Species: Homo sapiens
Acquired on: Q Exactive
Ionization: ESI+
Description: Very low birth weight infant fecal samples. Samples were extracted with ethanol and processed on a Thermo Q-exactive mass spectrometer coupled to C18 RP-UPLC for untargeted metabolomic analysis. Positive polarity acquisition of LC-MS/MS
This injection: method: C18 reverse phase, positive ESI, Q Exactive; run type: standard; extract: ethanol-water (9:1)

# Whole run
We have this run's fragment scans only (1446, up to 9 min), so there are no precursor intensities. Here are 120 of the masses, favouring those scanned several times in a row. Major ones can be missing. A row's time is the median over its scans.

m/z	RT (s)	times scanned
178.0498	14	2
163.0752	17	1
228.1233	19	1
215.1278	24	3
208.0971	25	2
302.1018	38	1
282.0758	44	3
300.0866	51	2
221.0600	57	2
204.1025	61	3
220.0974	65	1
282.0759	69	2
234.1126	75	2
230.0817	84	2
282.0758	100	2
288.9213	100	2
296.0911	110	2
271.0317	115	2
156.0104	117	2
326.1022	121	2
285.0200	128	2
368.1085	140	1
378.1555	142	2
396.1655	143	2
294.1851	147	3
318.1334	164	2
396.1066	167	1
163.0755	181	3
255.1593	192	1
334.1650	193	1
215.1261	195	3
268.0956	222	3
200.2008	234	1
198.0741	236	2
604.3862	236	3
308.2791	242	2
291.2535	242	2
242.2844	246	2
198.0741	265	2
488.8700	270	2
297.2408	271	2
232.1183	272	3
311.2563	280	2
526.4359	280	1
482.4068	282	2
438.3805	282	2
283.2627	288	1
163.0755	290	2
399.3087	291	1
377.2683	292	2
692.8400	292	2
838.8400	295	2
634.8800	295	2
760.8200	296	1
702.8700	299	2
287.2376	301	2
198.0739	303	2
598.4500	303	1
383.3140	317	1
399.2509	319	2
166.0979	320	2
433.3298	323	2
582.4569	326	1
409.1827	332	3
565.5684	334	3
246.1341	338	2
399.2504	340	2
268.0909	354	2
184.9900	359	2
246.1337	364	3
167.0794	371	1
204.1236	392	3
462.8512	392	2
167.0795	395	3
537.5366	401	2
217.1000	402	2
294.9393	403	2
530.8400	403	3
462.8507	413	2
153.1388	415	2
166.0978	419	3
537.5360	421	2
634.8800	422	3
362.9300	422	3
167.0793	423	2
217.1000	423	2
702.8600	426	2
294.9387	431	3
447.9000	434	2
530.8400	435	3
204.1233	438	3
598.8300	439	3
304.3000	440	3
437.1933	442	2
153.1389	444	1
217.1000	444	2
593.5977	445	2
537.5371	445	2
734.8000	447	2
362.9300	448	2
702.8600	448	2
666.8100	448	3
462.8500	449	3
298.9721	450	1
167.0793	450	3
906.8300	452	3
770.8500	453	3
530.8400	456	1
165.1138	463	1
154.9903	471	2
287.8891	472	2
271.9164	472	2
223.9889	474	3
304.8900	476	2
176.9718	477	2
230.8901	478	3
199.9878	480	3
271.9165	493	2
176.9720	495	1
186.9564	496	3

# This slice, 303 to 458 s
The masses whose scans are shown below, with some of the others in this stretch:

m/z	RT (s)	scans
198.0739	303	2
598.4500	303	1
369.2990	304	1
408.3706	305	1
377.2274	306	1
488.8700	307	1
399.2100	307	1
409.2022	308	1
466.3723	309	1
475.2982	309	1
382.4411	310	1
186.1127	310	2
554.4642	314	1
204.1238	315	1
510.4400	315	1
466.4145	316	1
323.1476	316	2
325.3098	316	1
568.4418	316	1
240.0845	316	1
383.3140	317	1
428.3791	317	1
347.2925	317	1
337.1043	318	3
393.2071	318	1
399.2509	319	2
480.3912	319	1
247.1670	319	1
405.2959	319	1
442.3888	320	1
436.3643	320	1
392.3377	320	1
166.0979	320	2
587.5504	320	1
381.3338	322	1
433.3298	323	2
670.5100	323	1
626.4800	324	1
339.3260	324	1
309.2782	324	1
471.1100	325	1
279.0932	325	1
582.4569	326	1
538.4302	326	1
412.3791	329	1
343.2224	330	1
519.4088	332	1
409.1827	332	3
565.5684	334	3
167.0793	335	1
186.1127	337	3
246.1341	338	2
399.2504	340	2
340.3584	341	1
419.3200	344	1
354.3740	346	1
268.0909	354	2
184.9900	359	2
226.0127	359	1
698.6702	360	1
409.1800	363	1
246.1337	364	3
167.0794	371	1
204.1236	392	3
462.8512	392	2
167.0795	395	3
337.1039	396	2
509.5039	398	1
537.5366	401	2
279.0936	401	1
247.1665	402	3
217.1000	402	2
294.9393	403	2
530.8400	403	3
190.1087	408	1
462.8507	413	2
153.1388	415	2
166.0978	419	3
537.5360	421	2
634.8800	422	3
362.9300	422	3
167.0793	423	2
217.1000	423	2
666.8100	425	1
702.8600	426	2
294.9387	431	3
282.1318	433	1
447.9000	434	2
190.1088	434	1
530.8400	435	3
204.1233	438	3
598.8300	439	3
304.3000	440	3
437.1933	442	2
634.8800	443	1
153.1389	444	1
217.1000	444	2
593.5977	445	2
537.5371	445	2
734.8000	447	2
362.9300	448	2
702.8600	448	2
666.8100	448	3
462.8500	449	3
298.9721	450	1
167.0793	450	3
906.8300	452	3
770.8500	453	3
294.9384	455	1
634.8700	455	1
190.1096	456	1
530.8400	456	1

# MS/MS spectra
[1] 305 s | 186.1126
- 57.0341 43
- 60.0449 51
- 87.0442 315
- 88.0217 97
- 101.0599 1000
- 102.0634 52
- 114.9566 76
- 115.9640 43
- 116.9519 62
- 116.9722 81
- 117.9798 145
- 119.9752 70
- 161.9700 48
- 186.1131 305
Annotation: Tentative composition C9H16NO3+. Confidence 0.63.
Fragment ions: m/z 186.1131 C9H16NO3+ precursor; m/z 101.0599 C5H9O2+; m/z 87.0442 C4H7O2+; m/z 60.0449 C2H6NO+; m/z 57.0341 C3H5O+

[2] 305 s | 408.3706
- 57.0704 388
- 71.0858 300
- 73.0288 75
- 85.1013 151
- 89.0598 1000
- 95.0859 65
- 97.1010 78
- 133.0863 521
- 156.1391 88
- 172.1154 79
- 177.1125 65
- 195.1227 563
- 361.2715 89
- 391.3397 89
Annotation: [M+NH4]+ of C22H46O5; a weak lead is 2-[2-[2-(2-tetradecoxyethoxy)ethoxy]ethoxy]ethanol, CCCCCCCCCCCCCCOCCOCCOCCOCCO or something close to it. Confidence 0.67. Likely class: Organooxygen compounds.
Fragment ions: m/z 391.3397 C22H47O5+; m/z 195.1227 C8H19O5+; m/z 156.1391 C9H18NO+; m/z 97.1010 C7H13+; m/z 95.0859 C7H11+; m/z 85.1013 C6H13+; m/z 73.0288 C3H5O2+; m/z 71.0858 C5H11+; m/z 57.0704 C4H9+

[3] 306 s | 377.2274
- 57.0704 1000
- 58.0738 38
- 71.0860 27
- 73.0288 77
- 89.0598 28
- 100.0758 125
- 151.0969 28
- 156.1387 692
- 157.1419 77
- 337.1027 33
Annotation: Tentative composition C29H29+. Possibly formed in the source. Confidence 0.78.
Fragment ions: m/z 57.0704 C4H9+

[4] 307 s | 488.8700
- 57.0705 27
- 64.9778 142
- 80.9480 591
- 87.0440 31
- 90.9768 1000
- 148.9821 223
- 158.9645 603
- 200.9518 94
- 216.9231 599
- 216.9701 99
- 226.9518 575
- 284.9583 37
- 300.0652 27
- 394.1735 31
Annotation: Reads as inorganic or metal-containing ion. Confidence 0.80.

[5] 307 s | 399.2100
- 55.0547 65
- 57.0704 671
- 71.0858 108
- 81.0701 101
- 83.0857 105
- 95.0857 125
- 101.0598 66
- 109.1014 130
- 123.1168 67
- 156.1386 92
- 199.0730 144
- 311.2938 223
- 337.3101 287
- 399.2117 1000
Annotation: Fragments with one fitting formula: 123.1168 C9H15+, 109.1014 C8H13+, 95.0857 C7H11+, 83.0857 C6H11+, 81.0701 C6H9+, 71.0858 C5H11+, 57.0704 C4H9+, 55.0547 C4H7+.

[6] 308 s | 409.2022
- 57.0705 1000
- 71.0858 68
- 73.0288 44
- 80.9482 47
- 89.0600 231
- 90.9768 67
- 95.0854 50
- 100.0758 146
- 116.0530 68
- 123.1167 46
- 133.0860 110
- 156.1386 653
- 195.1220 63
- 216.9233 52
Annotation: Tentatively S-(dibutylcarbamoyldisulfanyl) N,N-dibutylcarbamothioate, CCCCN(CCCC)C(=O)SSSC(=O)N(CCCC)CCCC (C18H36N2O2S3, [M+H]+). This scan alone may not settle the call. Confidence 0.54.
Fragment ions: m/z 156.1386 C9H18NO+; m/z 123.1167 C9H15+; m/z 116.0530 C5H10NS+; m/z 100.0758 C5H10NO+; m/z 95.0854 C7H11+; m/z 73.0288 C3H5O2+; m/z 71.0858 C5H11+; m/z 57.0705 C4H9+
Ranked candidates for C18H36N2O2S3 [M+H]+: S-(dibutylcarbamoyldisulfanyl) N,N-dibutylcarbamothioate, CCCCN(CCCC)C(=O)SSSC(=O)N(CCCC)CCCC: 0.54; not listed: 0.46

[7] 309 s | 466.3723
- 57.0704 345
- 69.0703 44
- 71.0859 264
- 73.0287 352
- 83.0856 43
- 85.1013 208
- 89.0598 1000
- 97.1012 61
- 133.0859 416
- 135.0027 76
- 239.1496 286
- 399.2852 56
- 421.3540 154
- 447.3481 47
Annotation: Ion C24H52NO7+, likely [M+NH4]+ of C24H48O7; structure open. This scan alone may not settle the call. Confidence 0.90.
Fragment ions: m/z 421.3540 C23H49O6+; m/z 239.1496 C10H23O6+; m/z 97.1012 C7H13+; m/z 85.1013 C6H13+; m/z 83.0856 C6H11+; m/z 73.0287 C3H5O2+; m/z 71.0859 C5H11+; m/z 69.0703 C5H9+; m/z 57.0704 C4H9+
Ranked candidates for C24H48O7 [M+NH4]+: CCCCCCCCCCCCCC(=O)OCCOCCOCCOCCOCCO: 0.31; not listed: 0.69

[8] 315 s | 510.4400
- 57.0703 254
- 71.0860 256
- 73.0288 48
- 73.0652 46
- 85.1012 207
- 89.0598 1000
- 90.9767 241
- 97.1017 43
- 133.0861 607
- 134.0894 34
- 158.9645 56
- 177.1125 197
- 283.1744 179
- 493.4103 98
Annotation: [M+NH4]+ of C27H56O7; a weak lead is CCCCCCCCCCCCCCCOCCOCCOCCOCCOCCOCCO or something close to it. Confidence 0.64. Likely class: Organooxygen compounds.
Fragment ions: m/z 493.4103 C27H57O7+; m/z 283.1744 C12H27O7+; m/z 97.1017 C7H13+; m/z 85.1012 C6H13+; m/z 73.0652 C4H9O+; m/z 73.0288 C3H5O2+; m/z 71.0860 C5H11+; m/z 57.0703 C4H9+

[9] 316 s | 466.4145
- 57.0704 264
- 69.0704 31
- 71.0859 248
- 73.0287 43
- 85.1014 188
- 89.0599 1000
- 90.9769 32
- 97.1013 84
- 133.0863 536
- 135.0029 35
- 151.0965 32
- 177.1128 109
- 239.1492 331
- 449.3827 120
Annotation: [M+NH4]+ of C25H52O6; a weak lead is CCCCCCCCCCCCCCCOCCOCCOCCOCCOCCO or something close to it. Confidence 0.57. Likely class: Organooxygen compounds.
Fragment ions: m/z 449.3827 C25H53O6+; m/z 239.1492 C10H23O6+; m/z 97.1013 C7H13+; m/z 85.1014 C6H13+; m/z 73.0287 C3H5O2+; m/z 71.0859 C5H11+; m/z 57.0704 C4H9+

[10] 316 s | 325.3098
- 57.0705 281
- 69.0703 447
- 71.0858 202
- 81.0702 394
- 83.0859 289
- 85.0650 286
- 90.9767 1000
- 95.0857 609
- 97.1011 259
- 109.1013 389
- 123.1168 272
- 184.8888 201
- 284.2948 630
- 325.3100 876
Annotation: Ion formula C21H41O2+; adduct and structure open. Confidence 1.00. Likely class: Fatty Acyls.
Fragment ions: m/z 325.3100 C21H41O2+ precursor; m/z 123.1168 C9H15+; m/z 109.1013 C8H13+; m/z 97.1011 C7H13+; m/z 95.0857 C7H11+; m/z 85.0650 C5H9O+; m/z 83.0859 C6H11+; m/z 81.0702 C6H9+; m/z 71.0858 C5H11+; m/z 69.0703 C5H9+; m/z 57.0705 C4H9+

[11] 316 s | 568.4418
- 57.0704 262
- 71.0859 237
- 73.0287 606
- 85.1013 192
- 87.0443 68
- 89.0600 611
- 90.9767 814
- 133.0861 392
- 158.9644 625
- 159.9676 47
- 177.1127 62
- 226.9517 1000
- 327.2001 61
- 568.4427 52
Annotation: Tentative composition C29H62NO9+. Much of the strong signal is not assigned to this ion.

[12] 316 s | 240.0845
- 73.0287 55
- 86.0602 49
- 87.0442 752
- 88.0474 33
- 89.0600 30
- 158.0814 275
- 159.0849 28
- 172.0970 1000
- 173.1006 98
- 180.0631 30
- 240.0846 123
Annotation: Ion C9H15NNaO5+, likely [M+Na]+ of C9H15NO5; structure open. Another ion of the same compound would help confirm this. Confidence 0.71.
Fragment ions: m/z 240.0846 C9H15NNaO5+ precursor; m/z 172.0970 C8H14NO3+; m/z 158.0814 C7H12NO3+; m/z 87.0442 C4H7O2+; m/z 86.0602 C4H8NO+; m/z 73.0287 C3H5O2+

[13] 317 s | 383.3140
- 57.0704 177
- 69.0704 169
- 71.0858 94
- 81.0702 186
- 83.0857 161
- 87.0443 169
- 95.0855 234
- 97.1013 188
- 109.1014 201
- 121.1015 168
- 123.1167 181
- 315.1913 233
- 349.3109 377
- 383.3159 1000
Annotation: Tentative composition C23H43O4+. This scan alone may not settle the call. Confidence 0.81.
Fragment ions: m/z 383.3159 C23H43O4+ precursor; m/z 123.1167 C9H15+; m/z 121.1015 C9H13+; m/z 109.1014 C8H13+; m/z 97.1013 C7H13+; m/z 95.0855 C7H11+; m/z 87.0443 C4H7O2+; m/z 83.0857 C6H11+; m/z 81.0702 C6H9+; m/z 71.0858 C5H11+; m/z 69.0704 C5H9+; m/z 57.0704 C4H9+

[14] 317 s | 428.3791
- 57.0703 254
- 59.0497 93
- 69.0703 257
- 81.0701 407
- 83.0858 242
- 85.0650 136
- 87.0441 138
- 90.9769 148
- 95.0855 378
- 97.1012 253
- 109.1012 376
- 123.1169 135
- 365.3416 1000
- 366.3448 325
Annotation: Fragments with one fitting formula: 123.1169 C9H15+, 109.1012 C8H13+, 97.1012 C7H13+, 95.0855 C7H11+, 87.0441 C4H7O2+, 83.0858 C6H11+, 81.0701 C6H9+, 69.0703 C5H9+, 59.0497 C3H7O+, 57.0703 C4H9+.

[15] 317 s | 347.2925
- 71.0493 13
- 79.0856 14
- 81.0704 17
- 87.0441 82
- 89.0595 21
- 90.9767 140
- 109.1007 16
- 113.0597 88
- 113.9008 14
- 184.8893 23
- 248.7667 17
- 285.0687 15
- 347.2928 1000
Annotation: Ion formula C21H40NaO2+; adduct and structure open. Confidence 0.97. Likely class: Fatty Acyls. Another ion of the same compound would help confirm this.
Fragment ions: m/z 347.2928 C21H40NaO2+ precursor; m/z 113.0597 C6H9O2+; m/z 109.1007 C8H13+; m/z 87.0441 C4H7O2+; m/z 81.0704 C6H9+; m/z 71.0493 C4H7O+

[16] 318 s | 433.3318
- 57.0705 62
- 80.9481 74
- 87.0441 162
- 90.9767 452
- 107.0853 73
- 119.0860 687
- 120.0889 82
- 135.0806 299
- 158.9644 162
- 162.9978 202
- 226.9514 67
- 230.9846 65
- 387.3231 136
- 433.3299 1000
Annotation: Tentative composition C27H45O4+. This scan alone may not settle the call. Confidence 0.71.
Fragment ions: m/z 433.3299 C27H45O4+ precursor; m/z 387.3231 C26H43O2+; m/z 135.0806 C9H11O+; m/z 119.0860 C9H11+; m/z 107.0853 C8H11+; m/z 87.0441 C4H7O2+; m/z 57.0705 C4H9+

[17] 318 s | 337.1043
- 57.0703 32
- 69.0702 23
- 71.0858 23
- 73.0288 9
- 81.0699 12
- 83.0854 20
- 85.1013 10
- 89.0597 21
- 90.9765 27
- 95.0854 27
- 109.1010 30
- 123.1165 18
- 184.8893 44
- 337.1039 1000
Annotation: Ion C18H18NaO5+, likely [M+Na]+ of C18H18O5; structure open. This scan alone may not settle the call. Confidence 0.76.
Fragment ions: m/z 337.1039 C18H18NaO5+ precursor; m/z 109.1010 C8H13+; m/z 95.0854 C7H11+; m/z 85.1013 C6H13+; m/z 83.0854 C6H11+; m/z 81.0699 C6H9+; m/z 73.0288 C3H5O2+; m/z 71.0858 C5H11+; m/z 69.0702 C5H9+; m/z 57.0703 C4H9+

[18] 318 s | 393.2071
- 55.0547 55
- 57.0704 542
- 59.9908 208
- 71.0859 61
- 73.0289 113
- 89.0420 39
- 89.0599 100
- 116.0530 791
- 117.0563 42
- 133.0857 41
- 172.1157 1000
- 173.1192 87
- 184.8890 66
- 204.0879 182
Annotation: Ion C18H37N2OS3+, likely [M+H]+ of C18H36N2OS3; structure open. This scan alone may not settle the call. Confidence 0.82.
Fragment ions: m/z 204.0879 C9H18NS2+; m/z 172.1157 C9H18NS+; m/z 116.0530 C5H10NS+; m/z 71.0859 C5H11+; m/z 59.9908 CH2NS+; m/z 57.0704 C4H9+; m/z 55.0547 C4H7+
Ranked candidates for C18H36N2OS3 [M+H]+: CCCCN(CCCC)C(=O)SSC(=S)N(CCCC)CCCC (in silico): 0.13; not listed: 0.87

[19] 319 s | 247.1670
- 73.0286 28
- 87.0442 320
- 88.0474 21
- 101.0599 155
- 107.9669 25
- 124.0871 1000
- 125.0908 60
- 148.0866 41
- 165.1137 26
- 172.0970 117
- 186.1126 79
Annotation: Tentative composition C12H19N6+. Another ion of the same compound would help confirm this. Confidence 0.61.
Fragment ions: m/z 148.0866 C8H10N3+; m/z 124.0871 C6H10N3+

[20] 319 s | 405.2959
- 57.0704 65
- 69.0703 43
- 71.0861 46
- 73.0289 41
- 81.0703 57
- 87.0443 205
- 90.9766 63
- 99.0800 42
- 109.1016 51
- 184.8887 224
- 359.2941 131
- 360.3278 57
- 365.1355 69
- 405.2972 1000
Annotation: Tentative composition C23H42NaO4+. Another ion of the same compound would help confirm this. Confidence 0.67.
Fragment ions: m/z 405.2972 C23H42NaO4+ precursor; m/z 359.2941 C22H40NaO2+; m/z 109.1016 C8H13+; m/z 99.0800 C6H11O+; m/z 87.0443 C4H7O2+; m/z 81.0703 C6H9+; m/z 73.0289 C3H5O2+; m/z 71.0861 C5H11+; m/z 69.0703 C5H9+; m/z 57.0704 C4H9+

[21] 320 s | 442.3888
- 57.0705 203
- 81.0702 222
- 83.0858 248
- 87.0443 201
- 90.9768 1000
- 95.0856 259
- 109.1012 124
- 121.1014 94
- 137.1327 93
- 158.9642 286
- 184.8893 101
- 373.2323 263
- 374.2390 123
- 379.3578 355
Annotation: Tentative composition C26H52NO4+. Much of the strong signal is not assigned to this ion.

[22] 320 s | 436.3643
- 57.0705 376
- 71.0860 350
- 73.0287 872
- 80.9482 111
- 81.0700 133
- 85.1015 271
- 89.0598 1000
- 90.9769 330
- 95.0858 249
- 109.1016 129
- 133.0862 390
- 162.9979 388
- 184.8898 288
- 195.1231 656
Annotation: Ion C23H50NO6+, likely [M+NH4]+ of C23H46O6; structure open. Confidence 0.83.
Fragment ions: m/z 195.1231 C8H19O5+; m/z 109.1016 C8H13+; m/z 95.0858 C7H11+; m/z 85.1015 C6H13+; m/z 81.0700 C6H9+; m/z 73.0287 C3H5O2+; m/z 71.0860 C5H11+; m/z 57.0705 C4H9+

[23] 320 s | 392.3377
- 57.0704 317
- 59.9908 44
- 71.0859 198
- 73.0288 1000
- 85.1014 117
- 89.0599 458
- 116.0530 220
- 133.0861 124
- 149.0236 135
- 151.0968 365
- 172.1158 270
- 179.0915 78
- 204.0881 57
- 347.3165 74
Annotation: Ion C21H46NO5+, likely [M+NH4]+ of C21H42O5; structure open. Confidence 0.76.
Fragment ions: m/z 347.3165 C20H43O4+; m/z 179.0915 C7H15O5+; m/z 151.0968 C6H15O4+; m/z 85.1014 C6H13+; m/z 73.0288 C3H5O2+; m/z 71.0859 C5H11+; m/z 57.0704 C4H9+
Ranked candidates for C21H42O5 [M+NH4]+: CCCCCCCCCCCCCCOCCOCCOCCOC=O (in silico): 0.17; not listed: 0.83

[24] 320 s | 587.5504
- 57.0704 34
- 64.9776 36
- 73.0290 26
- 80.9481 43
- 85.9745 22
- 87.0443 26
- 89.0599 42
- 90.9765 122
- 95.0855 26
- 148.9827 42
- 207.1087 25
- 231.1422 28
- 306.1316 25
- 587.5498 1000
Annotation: Reads as inorganic or metal-containing ion. This scan alone may not settle the call. Confidence 0.78.

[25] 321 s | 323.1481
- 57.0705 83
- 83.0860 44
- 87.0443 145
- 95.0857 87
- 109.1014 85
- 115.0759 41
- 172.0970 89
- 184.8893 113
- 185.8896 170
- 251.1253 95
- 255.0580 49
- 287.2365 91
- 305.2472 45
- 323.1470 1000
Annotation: Tentative composition C15H24NaO6+. This scan alone may not settle the call. Confidence 0.65.
Fragment ions: m/z 323.1470 C15H24NaO6+ precursor; m/z 251.1253 C12H20NaO4+; m/z 115.0759 C6H11O2+; m/z 109.1014 C8H13+; m/z 95.0857 C7H11+; m/z 87.0443 C4H7O2+; m/z 83.0860 C6H11+; m/z 57.0705 C4H9+

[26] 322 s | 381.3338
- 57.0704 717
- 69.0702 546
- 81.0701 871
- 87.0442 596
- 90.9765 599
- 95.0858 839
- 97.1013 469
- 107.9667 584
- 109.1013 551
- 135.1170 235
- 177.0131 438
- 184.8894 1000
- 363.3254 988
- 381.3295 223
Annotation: Losses from the precursor: H2O to 363.3254. Fragments with one fitting formula: 135.1170 C10H15+, 109.1013 C8H13+, 97.1013 C7H13+, 95.0858 C7H11+, 87.0442 C4H7O2+, 81.0701 C6H9+, 69.0702 C5H9+, 57.0704 C4H9+.

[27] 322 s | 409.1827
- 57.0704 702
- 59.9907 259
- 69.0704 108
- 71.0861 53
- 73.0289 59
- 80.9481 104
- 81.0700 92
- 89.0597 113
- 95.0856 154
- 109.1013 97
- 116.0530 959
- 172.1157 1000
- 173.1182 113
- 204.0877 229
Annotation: Fragments with one fitting formula: 109.1013 C8H13+, 95.0856 C7H11+, 89.0597 C4H9O2+, 81.0700 C6H9+, 73.0289 C3H5O2+, 71.0861 C5H11+, 69.0704 C5H9+, 57.0704 C4H9+.

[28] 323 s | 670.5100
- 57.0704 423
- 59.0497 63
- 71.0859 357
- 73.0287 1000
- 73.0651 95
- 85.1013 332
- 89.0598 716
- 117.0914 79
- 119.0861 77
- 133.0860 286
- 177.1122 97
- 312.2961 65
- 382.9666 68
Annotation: Ion C34H72NO11+, likely [M+NH4]+ of C34H68O11; structure open. Confidence 0.76.
Fragment ions: m/z 177.1122 C8H17O4+; m/z 133.0860 C6H13O3+; m/z 119.0861 C9H11+; m/z 117.0914 C6H13O2+; m/z 89.0598 C4H9O2+; m/z 85.1013 C6H13+; m/z 73.0651 C4H9O+; m/z 73.0287 C3H5O2+; m/z 71.0859 C5H11+; m/z 59.0497 C3H7O+; m/z 57.0704 C4H9+

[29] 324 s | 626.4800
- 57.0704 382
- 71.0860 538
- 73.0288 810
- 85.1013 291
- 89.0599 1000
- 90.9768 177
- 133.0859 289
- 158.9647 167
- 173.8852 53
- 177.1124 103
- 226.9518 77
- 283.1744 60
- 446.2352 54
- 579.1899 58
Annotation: Tentative composition C32H68NO10+. Confidence 0.61.
Fragment ions: m/z 283.1744 C12H27O7+; m/z 177.1124 C8H17O4+; m/z 133.0859 C6H13O3+; m/z 89.0599 C4H9O2+; m/z 85.1013 C6H13+; m/z 73.0288 C3H5O2+; m/z 71.0860 C5H11+; m/z 57.0704 C4H9+
Ranked candidates for C32H64O10 [M+NH4]+: CCCCCCCCCCCCCCCC(=O)OCCOCCOCCOCCOCCOCCOCCOCCO: 0.08; CCCCCCCCCCCCCOCCOCCOCCOCCOCCOCCOCCOCCC(=O)OCC: 0.05; not listed: 0.87

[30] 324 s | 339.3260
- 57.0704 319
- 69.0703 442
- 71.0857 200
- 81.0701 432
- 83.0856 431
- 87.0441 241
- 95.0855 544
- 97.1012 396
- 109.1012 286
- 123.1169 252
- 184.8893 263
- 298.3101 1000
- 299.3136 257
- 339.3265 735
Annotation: Ion C22H43O2+, likely [M+H]+ of C22H42O2; structure open. Confidence 0.77.
Fragment ions: m/z 339.3265 C22H43O2+ precursor; m/z 123.1169 C9H15+; m/z 109.1012 C8H13+; m/z 97.1012 C7H13+; m/z 95.0855 C7H11+; m/z 87.0441 C4H7O2+; m/z 83.0856 C6H11+; m/z 81.0701 C6H9+; m/z 71.0857 C5H11+; m/z 69.0703 C5H9+; m/z 57.0704 C4H9+

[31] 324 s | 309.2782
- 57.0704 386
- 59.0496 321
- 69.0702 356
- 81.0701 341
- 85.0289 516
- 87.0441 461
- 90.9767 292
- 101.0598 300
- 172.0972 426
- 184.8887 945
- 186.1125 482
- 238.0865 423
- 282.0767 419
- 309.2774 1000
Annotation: Tentative composition C20H37O2+. Confidence 0.70.
Fragment ions: m/z 309.2774 C20H37O2+ precursor; m/z 101.0598 C5H9O2+; m/z 87.0441 C4H7O2+; m/z 85.0289 C4H5O2+; m/z 81.0701 C6H9+; m/z 69.0702 C5H9+; m/z 59.0496 C3H7O+; m/z 57.0704 C4H9+

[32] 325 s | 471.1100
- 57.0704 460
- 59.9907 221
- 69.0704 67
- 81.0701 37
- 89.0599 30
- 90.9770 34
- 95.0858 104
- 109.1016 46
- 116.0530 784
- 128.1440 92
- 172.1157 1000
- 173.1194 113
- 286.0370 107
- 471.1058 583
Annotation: Reads as aluminium adduct ion (AlC17H25O12Na+). Confidence 0.61.

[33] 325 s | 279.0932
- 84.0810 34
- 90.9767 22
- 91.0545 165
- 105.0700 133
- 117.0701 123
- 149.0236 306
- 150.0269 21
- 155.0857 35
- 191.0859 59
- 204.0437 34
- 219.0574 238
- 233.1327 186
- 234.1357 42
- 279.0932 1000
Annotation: Fragments with one fitting formula: 84.0810 C5H10N+.

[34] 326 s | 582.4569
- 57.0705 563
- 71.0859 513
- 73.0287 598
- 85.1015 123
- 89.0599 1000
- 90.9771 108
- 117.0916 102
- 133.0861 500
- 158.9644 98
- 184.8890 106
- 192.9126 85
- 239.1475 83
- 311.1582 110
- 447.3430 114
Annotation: Ion C30H64NO9+, likely [M+NH4]+ of C30H60O9; structure open. Confidence 0.81.
Fragment ions: m/z 239.1475 C10H23O6+; m/z 133.0861 C6H13O3+; m/z 117.0916 C6H13O2+; m/z 89.0599 C4H9O2+; m/z 85.1015 C6H13+; m/z 73.0287 C3H5O2+; m/z 71.0859 C5H11+; m/z 57.0705 C4H9+

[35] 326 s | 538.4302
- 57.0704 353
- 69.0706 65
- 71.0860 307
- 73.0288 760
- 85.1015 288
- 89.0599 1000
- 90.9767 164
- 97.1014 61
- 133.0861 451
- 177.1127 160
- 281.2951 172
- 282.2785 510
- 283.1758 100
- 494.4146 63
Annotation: Tentative composition C28H60NO8+. Confidence 0.82.
Fragment ions: m/z 283.1758 C12H27O7+; m/z 282.2785 C18H36NO+; m/z 97.1014 C7H13+; m/z 85.1015 C6H13+; m/z 73.0288 C3H5O2+; m/z 71.0860 C5H11+; m/z 69.0706 C5H9+; m/z 57.0704 C4H9+

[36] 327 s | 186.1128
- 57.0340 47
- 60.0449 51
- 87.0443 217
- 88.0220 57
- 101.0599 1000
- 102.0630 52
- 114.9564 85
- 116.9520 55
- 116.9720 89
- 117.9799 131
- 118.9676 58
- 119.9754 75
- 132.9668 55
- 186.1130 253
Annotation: Tentative composition C9H16NO3+. Confidence 0.63.
Fragment ions: m/z 186.1130 C9H16NO3+ precursor; m/z 101.0599 C5H9O2+; m/z 87.0443 C4H7O2+; m/z 60.0449 C2H6NO+; m/z 57.0340 C3H5O+

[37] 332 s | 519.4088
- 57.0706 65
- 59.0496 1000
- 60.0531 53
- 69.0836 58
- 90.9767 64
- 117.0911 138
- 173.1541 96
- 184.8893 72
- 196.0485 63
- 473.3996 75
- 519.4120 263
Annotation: Fragments with one fitting formula: 59.0496 C3H7O+, 57.0706 C4H9+. Ranked ion formulas (unconfirmed): C29H59O5S+ 0.30.

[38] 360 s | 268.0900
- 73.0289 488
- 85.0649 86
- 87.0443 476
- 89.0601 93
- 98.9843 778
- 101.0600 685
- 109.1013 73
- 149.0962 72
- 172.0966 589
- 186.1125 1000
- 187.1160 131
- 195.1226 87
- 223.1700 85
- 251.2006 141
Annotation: Fragments with one fitting formula: 89.0601 C4H9O2+, 87.0443 C4H7O2+, 73.0289 C3H5O2+.

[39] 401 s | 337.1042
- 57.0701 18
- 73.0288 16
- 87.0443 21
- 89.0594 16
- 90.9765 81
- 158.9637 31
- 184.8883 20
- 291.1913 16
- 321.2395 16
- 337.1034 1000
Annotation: Ion formula C18H18NaO5+; adduct and structure open. Another ion of the same compound would help confirm this.

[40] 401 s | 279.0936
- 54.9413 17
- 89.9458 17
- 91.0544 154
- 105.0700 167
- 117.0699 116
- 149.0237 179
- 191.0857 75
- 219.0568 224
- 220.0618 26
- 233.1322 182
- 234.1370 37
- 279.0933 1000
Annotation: Tentative composition C18H16OP+.

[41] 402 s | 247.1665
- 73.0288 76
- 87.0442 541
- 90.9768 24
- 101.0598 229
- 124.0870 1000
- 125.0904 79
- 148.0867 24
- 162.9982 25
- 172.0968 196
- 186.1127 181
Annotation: Tentative composition C12H19N6+. This spectrum alone may not be enough to confirm it. Much of the strong signal is not assigned to this ion.

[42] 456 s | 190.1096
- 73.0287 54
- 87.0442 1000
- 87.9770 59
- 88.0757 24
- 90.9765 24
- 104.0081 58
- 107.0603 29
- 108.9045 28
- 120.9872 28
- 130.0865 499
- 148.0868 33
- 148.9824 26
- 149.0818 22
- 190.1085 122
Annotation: Tentative composition C9H12N5+. This spectrum alone may not be enough to confirm it. Much of the strong signal is not assigned to this ion.

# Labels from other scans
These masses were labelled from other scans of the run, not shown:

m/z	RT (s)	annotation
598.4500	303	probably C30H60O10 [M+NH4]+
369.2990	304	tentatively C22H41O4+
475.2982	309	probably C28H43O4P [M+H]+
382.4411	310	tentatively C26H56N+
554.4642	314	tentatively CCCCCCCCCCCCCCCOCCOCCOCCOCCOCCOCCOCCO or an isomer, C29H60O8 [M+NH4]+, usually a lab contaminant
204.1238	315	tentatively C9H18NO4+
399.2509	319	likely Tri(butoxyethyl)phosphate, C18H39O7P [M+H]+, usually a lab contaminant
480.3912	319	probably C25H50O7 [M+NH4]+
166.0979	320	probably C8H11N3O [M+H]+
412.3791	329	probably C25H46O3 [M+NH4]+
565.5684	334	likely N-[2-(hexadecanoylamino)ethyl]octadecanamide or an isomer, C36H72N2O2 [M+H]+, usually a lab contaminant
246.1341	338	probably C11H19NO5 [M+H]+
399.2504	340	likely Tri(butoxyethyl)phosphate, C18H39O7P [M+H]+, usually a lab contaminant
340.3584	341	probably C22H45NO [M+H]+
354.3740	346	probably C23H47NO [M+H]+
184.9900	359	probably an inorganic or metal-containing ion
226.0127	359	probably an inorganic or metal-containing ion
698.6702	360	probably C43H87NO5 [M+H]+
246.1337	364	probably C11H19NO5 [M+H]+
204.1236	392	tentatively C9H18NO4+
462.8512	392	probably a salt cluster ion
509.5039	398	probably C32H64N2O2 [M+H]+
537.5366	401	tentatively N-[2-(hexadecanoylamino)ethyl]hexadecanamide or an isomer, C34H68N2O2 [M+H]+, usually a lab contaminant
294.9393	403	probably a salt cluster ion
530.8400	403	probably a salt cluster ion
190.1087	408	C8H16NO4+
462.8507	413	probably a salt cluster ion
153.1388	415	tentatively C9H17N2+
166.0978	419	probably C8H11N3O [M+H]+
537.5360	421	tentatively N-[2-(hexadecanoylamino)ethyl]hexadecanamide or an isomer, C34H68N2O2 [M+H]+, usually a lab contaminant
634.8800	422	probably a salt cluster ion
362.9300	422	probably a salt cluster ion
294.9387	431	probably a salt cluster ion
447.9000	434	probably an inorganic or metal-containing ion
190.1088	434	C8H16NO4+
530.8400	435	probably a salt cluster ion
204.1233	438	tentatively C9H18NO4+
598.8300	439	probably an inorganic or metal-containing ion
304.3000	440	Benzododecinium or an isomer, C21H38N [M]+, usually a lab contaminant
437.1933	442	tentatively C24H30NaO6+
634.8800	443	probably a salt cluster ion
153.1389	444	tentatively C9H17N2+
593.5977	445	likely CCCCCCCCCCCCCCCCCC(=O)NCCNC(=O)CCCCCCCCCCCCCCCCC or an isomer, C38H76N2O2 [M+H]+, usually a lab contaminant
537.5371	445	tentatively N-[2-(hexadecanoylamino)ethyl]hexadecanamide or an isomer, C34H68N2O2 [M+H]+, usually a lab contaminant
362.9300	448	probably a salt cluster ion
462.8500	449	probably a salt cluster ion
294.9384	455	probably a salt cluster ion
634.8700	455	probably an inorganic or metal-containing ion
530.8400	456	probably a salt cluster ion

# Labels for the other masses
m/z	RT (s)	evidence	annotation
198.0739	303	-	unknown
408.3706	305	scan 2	tentatively 2-[2-[2-(2-tetradecoxyethoxy)ethoxy]ethoxy]ethanol or an isomer, C22H46O5 [M+NH4]+, usually a lab contaminant
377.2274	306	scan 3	tentatively C29H29+
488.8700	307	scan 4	probably an inorganic or metal-containing ion
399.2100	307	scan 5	unknown
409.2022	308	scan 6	tentatively S-(dibutylcarbamoyldisulfanyl) N,N-dibutylcarbamothioate, C18H36N2O2S3 [M+H]+, usually a lab contaminant
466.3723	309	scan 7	probably C24H48O7 [M+NH4]+
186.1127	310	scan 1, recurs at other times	tentatively C9H16NO3+ (perhaps background, or a peak's tail)
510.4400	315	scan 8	tentatively CCCCCCCCCCCCCCCOCCOCCOCCOCCOCCOCCO or an isomer, C27H56O7 [M+NH4]+, usually a lab contaminant
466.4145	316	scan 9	tentatively CCCCCCCCCCCCCCCOCCOCCOCCOCCOCCO or an isomer, C25H52O6 [M+NH4]+, usually a lab contaminant
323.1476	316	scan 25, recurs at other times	tentatively C15H24NaO6+ (perhaps background, or a peak's tail)
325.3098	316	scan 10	C21H41O2+
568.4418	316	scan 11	tentatively C29H62NO9+ (the spectrum may be mixed)
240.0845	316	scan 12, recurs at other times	probably C9H15NO5 [M+Na]+ (perhaps background, or a peak's tail)
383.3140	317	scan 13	tentatively C23H43O4+
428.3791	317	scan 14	unknown
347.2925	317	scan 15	probably C21H40NaO2+
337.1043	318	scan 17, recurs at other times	probably C18H18O5 [M+Na]+ (perhaps background, or a peak's tail)
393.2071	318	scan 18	probably C18H36N2OS3 [M+H]+
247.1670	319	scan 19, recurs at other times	tentatively C12H19N6+ (perhaps background, or a peak's tail)
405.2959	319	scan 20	tentatively C23H42NaO4+
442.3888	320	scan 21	tentatively C26H52NO4+ (the spectrum may be mixed)
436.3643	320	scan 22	probably C23H46O6 [M+NH4]+
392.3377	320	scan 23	probably C21H42O5 [M+NH4]+
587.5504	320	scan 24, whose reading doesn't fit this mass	unknown
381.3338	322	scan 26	unknown
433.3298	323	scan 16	tentatively C27H45O4+
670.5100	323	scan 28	probably C34H68O11 [M+NH4]+
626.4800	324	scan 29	tentatively C32H68NO10+
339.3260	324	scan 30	probably C22H42O2 [M+H]+
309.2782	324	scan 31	tentatively C20H37O2+
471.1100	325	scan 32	probably an aluminium adduct ion
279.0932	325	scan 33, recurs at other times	unknown (perhaps background, or a peak's tail)
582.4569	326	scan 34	probably C30H60O9 [M+NH4]+
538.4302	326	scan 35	tentatively C28H60NO8+
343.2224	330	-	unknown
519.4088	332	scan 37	unknown
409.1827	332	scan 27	unknown
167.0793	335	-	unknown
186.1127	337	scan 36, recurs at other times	tentatively C9H16NO3+ (perhaps background, or a peak's tail)
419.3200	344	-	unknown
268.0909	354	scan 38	unknown
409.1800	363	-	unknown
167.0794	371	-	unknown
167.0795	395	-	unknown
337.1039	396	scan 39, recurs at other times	probably C18H18NaO5+ (perhaps background, or a peak's tail)
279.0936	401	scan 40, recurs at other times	tentatively C18H16OP+ (perhaps background, or a peak's tail)
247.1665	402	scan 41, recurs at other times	tentatively C12H19N6+ (the spectrum may be mixed) (perhaps background, or a peak's tail)
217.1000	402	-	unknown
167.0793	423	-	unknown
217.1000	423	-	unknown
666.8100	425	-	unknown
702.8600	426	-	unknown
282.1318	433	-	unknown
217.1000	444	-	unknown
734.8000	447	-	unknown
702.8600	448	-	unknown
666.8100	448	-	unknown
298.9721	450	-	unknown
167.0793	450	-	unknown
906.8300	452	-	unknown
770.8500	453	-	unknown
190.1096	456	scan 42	tentatively C9H12N5+ (the spectrum may be mixed)